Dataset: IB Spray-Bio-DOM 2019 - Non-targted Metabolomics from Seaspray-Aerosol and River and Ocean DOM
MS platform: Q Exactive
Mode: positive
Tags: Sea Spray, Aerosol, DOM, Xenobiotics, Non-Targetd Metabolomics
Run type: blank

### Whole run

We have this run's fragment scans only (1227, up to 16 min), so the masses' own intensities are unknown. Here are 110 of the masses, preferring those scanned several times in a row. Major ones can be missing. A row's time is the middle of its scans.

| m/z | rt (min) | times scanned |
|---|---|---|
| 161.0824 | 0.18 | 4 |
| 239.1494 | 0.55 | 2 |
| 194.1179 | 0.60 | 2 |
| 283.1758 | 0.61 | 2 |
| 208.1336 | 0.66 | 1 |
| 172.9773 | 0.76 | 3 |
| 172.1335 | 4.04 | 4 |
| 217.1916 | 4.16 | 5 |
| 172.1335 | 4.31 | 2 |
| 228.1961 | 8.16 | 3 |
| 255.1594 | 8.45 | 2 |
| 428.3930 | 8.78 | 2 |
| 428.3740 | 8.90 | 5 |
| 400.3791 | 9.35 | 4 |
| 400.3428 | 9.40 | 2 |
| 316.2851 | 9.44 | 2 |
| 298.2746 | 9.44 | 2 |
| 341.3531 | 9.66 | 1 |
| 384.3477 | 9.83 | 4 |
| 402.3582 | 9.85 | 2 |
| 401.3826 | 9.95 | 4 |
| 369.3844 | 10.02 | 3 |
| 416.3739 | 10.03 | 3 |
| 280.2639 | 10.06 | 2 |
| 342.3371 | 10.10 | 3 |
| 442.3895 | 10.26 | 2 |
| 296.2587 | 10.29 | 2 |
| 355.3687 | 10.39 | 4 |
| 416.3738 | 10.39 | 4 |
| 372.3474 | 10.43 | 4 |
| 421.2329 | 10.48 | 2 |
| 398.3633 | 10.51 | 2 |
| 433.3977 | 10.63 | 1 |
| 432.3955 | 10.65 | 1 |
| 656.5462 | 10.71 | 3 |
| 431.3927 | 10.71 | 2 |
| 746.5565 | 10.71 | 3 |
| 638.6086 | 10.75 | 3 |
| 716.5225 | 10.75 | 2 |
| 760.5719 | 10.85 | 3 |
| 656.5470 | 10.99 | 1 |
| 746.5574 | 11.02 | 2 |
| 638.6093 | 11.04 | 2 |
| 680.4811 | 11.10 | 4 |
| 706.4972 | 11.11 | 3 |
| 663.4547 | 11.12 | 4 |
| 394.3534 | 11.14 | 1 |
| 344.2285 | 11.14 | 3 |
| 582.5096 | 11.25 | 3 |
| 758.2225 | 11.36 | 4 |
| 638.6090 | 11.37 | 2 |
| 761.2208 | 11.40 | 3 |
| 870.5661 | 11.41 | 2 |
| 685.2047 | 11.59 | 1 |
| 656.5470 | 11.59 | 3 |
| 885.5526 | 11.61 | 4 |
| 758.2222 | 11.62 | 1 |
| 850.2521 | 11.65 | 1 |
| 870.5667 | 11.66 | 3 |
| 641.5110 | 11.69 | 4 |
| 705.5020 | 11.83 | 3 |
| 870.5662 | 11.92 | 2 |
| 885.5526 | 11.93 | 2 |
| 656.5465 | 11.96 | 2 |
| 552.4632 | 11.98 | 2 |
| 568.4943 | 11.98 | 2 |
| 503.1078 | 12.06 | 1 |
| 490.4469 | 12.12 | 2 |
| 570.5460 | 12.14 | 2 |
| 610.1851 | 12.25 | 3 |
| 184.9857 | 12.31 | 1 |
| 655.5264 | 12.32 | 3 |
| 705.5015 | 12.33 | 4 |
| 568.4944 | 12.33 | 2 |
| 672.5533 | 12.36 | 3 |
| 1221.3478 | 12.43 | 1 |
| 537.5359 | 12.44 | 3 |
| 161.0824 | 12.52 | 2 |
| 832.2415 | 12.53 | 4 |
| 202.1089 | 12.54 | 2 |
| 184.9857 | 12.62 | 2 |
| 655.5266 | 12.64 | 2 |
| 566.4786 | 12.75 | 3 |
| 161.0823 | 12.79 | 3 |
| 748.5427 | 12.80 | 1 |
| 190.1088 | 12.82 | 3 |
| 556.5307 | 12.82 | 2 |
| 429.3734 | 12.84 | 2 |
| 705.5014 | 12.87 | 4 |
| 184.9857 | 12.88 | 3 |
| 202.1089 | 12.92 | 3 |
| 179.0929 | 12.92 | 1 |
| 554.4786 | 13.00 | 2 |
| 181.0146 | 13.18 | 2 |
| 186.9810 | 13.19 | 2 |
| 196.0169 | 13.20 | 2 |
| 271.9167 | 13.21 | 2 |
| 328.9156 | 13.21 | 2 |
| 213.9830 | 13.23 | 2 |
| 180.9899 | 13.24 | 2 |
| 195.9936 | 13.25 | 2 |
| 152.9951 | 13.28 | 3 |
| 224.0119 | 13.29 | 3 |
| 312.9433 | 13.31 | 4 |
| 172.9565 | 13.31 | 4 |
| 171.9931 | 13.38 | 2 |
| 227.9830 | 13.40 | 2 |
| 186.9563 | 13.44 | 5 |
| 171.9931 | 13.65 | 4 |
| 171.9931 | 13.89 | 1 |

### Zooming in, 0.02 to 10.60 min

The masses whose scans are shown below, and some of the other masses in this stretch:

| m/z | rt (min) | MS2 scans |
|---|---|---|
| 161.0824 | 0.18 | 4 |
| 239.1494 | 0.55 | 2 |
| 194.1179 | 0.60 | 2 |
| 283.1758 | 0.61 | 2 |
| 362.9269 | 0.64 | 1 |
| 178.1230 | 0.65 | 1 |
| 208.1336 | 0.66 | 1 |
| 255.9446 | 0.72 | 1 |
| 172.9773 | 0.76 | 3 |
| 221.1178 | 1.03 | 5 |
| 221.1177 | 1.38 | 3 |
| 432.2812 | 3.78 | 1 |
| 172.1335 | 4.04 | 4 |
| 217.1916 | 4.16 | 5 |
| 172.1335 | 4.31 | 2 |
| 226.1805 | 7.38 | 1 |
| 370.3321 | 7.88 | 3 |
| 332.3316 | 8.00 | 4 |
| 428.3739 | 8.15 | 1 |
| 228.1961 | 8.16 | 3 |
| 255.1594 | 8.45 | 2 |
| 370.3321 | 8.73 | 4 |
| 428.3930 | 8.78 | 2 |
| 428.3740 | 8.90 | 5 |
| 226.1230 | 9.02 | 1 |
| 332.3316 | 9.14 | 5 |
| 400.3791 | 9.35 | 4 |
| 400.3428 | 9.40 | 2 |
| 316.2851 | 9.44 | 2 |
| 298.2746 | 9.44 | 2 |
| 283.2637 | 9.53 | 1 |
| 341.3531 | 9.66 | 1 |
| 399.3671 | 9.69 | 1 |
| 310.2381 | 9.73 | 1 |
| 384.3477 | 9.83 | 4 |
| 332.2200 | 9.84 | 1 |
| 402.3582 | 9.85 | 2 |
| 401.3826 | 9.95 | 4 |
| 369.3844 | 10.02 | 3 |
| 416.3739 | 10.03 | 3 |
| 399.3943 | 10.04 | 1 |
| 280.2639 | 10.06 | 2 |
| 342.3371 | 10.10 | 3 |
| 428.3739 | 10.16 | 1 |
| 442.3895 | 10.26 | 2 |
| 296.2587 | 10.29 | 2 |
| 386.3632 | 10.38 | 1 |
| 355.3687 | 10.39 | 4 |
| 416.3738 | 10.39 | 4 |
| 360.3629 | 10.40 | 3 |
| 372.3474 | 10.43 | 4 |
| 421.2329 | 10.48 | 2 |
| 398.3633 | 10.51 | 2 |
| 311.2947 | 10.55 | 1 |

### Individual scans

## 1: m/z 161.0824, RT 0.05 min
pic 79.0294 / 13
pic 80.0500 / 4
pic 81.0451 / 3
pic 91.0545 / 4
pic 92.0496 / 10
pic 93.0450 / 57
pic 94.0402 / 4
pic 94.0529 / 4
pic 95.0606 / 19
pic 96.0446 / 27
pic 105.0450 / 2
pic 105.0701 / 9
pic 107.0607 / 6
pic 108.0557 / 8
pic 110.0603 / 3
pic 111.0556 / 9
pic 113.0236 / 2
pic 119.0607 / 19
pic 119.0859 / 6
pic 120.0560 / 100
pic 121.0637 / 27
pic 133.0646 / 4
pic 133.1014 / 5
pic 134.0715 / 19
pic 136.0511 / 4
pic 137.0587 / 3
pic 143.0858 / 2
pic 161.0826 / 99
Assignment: Ion formula C8H9N4+; adduct and structure open. Confidence 0.97.

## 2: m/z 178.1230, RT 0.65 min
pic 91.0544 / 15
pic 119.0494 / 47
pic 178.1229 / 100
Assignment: Ion formula C11H16NO+; adduct and structure open. Confidence 0.99.
Candidates for C11H16NO [M]+, with the chance of each:
  trimethyl(phenacyl)azanium, C[N+](C)(C)CC(=O)c1ccccc1 19%
  [(E)-2-(4-hydroxyphenyl)ethenyl]-trimethylazanium, C[N+](C)(C)C=Cc1ccc(O)cc1 6%
  trimethyl-(4-methylbenzoyl)azanium, Cc1ccc(C(=O)[N+](C)(C)C)cc1 6%
  (2-formylphenyl)methyl-trimethylazanium, C[N+](C)(C)Cc1ccccc1C=O 4%
  something else 65%

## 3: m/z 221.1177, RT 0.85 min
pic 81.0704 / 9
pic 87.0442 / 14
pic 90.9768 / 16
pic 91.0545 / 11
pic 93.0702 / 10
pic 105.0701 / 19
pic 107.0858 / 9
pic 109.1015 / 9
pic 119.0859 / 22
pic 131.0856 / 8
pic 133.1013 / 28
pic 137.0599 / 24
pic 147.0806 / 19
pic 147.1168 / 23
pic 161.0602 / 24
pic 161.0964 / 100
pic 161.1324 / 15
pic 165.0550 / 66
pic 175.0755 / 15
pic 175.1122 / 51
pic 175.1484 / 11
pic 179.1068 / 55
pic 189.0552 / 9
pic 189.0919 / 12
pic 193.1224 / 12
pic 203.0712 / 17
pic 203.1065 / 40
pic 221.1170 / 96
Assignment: Ion formula C13H17O3+; adduct and structure open. Confidence 1.00.

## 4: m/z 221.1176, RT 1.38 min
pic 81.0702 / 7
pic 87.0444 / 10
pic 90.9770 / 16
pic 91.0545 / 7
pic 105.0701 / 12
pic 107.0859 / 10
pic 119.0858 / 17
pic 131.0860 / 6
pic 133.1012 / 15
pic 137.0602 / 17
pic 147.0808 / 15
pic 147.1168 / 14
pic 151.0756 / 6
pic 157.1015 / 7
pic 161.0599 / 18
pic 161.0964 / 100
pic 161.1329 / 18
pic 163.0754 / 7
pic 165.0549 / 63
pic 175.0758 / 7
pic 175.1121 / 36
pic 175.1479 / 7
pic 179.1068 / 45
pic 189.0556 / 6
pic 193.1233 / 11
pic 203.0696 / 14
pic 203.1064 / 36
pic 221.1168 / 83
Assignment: Peaks explained: 203.1064 C13H15O2+, 179.1068 C11H15O2+, 165.0549 C9H9O3+, 161.0964 C11H13O+. Ion formula C13H17O3+; adduct and structure open. Confidence 1.00.

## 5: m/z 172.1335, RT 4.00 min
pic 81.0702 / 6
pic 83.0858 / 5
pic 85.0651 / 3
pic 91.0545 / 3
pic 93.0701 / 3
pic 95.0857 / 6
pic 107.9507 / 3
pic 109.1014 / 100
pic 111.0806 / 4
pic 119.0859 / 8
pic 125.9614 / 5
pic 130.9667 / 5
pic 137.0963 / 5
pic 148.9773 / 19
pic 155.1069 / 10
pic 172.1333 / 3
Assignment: Peaks explained: 155.1069 C9H15O2+, 119.0859 C9H11+, 109.1014 C8H13+. Ion formula C9H18NO2+; adduct and structure open. Confidence 1.00.

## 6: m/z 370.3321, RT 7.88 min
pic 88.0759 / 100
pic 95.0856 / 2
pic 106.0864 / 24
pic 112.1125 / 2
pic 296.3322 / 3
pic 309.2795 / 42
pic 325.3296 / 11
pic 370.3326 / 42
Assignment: Tentatively the lipid FA 18:1 amide of diethanolamine (C22H43NO3, [M+H]+). Confidence 0.54.

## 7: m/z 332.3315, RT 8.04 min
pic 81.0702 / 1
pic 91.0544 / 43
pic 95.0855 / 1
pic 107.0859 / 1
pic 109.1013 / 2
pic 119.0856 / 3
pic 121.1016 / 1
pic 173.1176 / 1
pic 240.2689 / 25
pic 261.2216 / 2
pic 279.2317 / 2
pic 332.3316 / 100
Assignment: Assigned ions: 240.2689 C16H34N+, 119.0856 C9H11+, 91.0544 C7H7+. [M]+ of C23H42N: Benzyl-dimethyl-tetradecylammonium, CCCCCCCCCCCCCC[N+](C)(C)Cc1ccccc1, or an isomer much like it. Confidence 0.96. Likely class: Benzene and substituted derivatives.

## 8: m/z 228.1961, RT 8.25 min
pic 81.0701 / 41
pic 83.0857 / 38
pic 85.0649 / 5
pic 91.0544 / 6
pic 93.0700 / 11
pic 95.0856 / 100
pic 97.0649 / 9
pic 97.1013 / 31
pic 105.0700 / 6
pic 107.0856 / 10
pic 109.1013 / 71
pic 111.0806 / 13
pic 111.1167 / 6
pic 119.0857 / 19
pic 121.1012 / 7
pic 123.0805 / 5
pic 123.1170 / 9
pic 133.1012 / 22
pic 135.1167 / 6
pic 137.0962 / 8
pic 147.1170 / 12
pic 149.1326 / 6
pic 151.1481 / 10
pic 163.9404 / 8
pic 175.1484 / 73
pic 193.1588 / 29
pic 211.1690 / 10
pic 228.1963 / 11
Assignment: Fragment formulas: 175.1484 C13H19+, 109.1013 C8H13+, 97.1013 C7H13+, 95.0856 C7H11+, 83.0857 C6H11+, 81.0701 C6H9+. Ion formula C13H26NO2+; adduct and structure open. Confidence 1.00. Likely class: Fatty Acyls.

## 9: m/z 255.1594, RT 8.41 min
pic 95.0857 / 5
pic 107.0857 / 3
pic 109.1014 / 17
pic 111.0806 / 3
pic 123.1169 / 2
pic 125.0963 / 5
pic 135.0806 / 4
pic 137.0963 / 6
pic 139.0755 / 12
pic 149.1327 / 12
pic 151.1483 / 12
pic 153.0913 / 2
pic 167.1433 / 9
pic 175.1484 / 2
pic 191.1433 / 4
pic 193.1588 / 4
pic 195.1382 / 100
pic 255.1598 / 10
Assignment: Ion formula C14H23O4+; adduct and structure open. Confidence 0.99.

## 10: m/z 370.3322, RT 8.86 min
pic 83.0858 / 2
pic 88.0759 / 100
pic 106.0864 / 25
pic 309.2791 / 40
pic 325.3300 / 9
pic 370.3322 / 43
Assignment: Tentatively the lipid FA 18:1 amide of diethanolamine (C22H43NO3, [M+H]+). Confidence 0.55.

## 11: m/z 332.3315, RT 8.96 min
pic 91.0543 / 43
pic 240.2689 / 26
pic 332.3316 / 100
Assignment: [M]+ of C23H42N: Benzyl-dimethyl-tetradecylammonium, CCCCCCCCCCCCCC[N+](C)(C)Cc1ccccc1, or an isomer much like it. Confidence 0.99. Likely class: Benzene and substituted derivatives.

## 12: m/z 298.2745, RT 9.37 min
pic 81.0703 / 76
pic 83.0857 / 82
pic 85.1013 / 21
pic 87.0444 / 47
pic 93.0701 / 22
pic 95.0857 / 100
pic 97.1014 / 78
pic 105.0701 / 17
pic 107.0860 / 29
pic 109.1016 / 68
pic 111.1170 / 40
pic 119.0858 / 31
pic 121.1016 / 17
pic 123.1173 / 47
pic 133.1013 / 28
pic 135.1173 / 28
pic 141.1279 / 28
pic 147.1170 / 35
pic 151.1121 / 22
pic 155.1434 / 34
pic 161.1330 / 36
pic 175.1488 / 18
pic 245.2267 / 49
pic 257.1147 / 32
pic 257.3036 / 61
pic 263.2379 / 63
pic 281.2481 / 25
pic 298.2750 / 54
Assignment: Assigned product ions: 97.1014 C7H13+, 95.0857 C7H11+, 83.0857 C6H11+, 81.0703 C6H9+. Ion formula C18H36NO2+; adduct and structure open. Confidence 1.00. Likely class: Fatty Acyls.

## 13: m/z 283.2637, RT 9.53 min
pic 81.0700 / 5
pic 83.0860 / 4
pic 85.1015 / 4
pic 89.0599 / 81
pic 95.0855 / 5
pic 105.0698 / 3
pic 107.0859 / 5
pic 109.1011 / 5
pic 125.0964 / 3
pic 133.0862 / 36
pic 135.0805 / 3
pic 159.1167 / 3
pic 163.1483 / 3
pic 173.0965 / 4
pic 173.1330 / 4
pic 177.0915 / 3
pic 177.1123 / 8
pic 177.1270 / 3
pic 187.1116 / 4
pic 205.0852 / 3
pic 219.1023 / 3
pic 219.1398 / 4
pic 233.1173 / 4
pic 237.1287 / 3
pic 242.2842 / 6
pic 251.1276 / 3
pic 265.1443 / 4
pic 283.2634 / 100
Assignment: Assigned product ions: 109.1011 C8H13+, 107.0859 C8H11+, 95.0855 C7H11+, 81.0700 C6H9+. Tentative composition C18H35O2+. Confidence 0.55.

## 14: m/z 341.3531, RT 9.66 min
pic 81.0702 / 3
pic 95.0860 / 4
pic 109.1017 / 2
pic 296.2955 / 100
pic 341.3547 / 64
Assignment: Losses from the precursor: C2H7N to 296.2955. [M+H]+ of C21H44N2O; a weak lead is N-[3-(dimethylamino)propyl]hexadecanamide, CCCCCCCCCCCCCCCC(=O)NCCCN(C)C or something close to it. Confidence 0.69. Likely class: Fatty Acyls.

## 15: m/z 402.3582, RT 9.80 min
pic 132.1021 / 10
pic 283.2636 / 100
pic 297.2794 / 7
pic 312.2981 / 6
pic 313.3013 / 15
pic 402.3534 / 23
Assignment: Tentative composition C23H48NO4+. Confidence 0.71.

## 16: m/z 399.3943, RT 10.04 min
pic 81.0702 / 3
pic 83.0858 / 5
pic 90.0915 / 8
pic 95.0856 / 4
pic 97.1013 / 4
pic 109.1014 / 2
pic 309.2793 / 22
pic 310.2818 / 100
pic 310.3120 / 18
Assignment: By mass alone: 90.0915 C4H12NO+, 83.0858 C6H11+.

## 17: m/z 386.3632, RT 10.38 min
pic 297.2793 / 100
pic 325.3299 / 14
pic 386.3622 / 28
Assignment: Ion formula C23H48NO3+; adduct and structure open. Confidence 0.91. Likely class: Fatty Acyls.

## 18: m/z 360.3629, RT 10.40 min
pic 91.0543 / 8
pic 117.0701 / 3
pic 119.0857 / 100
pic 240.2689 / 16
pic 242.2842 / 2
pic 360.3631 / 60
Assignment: Fragments: 240.2689 C16H34N+, 119.0857 C9H11+, 91.0543 C7H7+. Ion formula C25H46N+; adduct and structure open. Confidence 1.00. Likely class: Benzene and substituted derivatives.

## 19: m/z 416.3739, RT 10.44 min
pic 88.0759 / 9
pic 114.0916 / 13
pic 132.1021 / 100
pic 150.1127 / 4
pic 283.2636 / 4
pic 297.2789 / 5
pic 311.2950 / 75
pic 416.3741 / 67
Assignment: Ion formula C24H50NO4+; adduct and structure open. Confidence 1.00. Likely class: Fatty Acyls.

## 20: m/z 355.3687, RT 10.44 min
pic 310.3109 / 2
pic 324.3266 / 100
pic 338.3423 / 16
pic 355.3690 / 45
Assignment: Ion C22H47N2O+, likely [M+H]+ of C22H46N2O; structure open. Confidence 1.00.
Candidates for C22H46N2O [M+H]+, with the chance of each:
  N-[3-(methylamino)propyl]octadecanamide, CCCCCCCCCCCCCCCCCC(=O)NCCCNC 16%
  something else 84%

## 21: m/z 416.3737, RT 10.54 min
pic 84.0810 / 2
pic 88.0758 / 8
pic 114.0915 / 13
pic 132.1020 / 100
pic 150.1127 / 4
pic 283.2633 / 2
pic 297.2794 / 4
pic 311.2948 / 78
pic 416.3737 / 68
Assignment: Fragment formulas: 311.2948 C20H39O2+, 132.1020 C6H14NO2+, 114.0915 C6H12NO+. Ion formula C24H50NO4+; adduct and structure open. Confidence 1.00. Likely class: Fatty Acyls.

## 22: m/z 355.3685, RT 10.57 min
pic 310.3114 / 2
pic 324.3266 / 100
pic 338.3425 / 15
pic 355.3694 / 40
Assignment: Ion C22H47N2O+, likely [M+H]+ of C22H46N2O; structure open. Confidence 1.00.
Candidates for C22H46N2O [M+H]+, with the chance of each:
  N-[3-(methylamino)propyl]octadecanamide, CCCCCCCCCCCCCCCCCC(=O)NCCCNC 16%
  something else 84%

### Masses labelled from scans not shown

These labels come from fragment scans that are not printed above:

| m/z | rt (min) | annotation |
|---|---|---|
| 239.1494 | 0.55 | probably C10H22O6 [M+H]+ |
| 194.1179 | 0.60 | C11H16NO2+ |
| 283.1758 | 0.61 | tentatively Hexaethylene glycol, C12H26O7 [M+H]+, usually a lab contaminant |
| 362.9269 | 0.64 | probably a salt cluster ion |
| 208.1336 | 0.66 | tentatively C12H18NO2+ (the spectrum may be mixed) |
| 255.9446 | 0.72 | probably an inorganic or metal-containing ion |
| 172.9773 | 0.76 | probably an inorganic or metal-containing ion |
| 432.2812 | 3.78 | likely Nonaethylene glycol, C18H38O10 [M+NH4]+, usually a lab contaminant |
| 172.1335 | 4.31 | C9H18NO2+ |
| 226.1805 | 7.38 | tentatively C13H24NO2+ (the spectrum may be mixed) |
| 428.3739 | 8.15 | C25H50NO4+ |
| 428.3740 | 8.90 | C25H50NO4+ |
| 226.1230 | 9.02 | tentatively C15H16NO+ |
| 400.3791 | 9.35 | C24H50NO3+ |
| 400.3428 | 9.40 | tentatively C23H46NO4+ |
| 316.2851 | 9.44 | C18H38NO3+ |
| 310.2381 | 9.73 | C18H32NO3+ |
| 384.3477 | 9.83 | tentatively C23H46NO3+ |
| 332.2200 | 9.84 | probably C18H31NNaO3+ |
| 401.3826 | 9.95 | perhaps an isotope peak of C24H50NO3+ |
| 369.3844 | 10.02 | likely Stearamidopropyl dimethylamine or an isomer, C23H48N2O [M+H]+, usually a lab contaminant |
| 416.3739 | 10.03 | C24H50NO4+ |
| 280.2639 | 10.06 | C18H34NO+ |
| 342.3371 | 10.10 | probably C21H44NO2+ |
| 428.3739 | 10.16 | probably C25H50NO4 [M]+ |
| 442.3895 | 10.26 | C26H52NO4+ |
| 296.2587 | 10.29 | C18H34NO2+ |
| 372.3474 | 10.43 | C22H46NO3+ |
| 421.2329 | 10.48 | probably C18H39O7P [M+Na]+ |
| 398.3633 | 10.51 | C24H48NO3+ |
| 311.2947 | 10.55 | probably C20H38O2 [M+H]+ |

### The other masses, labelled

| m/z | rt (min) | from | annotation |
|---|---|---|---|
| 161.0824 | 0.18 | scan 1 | C8H9N4+ |
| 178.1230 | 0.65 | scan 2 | C11H16NO+ |
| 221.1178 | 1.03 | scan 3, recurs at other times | C13H17O3+ (perhaps background, or a peak's tail) |
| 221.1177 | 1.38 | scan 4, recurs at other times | C13H17O3+ (perhaps background, or a peak's tail) |
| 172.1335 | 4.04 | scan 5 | C9H18NO2+ |
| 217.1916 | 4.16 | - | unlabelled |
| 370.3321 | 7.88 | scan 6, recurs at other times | tentatively FA 18:1 amide of diethanolamine, C22H43NO3 [M+H]+, usually a lab contaminant (perhaps background, or a peak's tail) |
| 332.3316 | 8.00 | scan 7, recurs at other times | Benzyl-dimethyl-tetradecylammonium or an isomer, C23H42N [M]+, usually a lab contaminant (perhaps background, or a peak's tail) |
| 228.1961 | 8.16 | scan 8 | C13H26NO2+ |
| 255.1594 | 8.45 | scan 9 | C14H23O4+ |
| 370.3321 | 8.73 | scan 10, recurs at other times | tentatively FA 18:1 amide of diethanolamine, C22H43NO3 [M+H]+, usually a lab contaminant (perhaps background, or a peak's tail) |
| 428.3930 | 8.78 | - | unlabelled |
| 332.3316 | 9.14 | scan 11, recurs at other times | Benzyl-dimethyl-tetradecylammonium or an isomer, C23H42N [M]+, usually a lab contaminant (perhaps background, or a peak's tail) |
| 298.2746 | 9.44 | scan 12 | C18H36NO2+ |
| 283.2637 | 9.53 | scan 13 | tentatively C18H35O2+ |
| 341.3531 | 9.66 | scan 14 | tentatively N-[3-(dimethylamino)propyl]hexadecanamide or an isomer, C21H44N2O [M+H]+, usually a lab contaminant |
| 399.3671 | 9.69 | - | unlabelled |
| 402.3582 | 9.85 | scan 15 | tentatively C23H48NO4+ |
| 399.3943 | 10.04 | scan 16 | unlabelled |
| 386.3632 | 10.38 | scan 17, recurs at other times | C23H48NO3+ (perhaps background, or a peak's tail) |
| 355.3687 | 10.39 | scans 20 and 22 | probably C22H46N2O [M+H]+ |
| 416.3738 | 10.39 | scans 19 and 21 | C24H50NO4+ |
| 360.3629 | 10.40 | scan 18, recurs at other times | C25H46N+ (perhaps background, or a peak's tail) |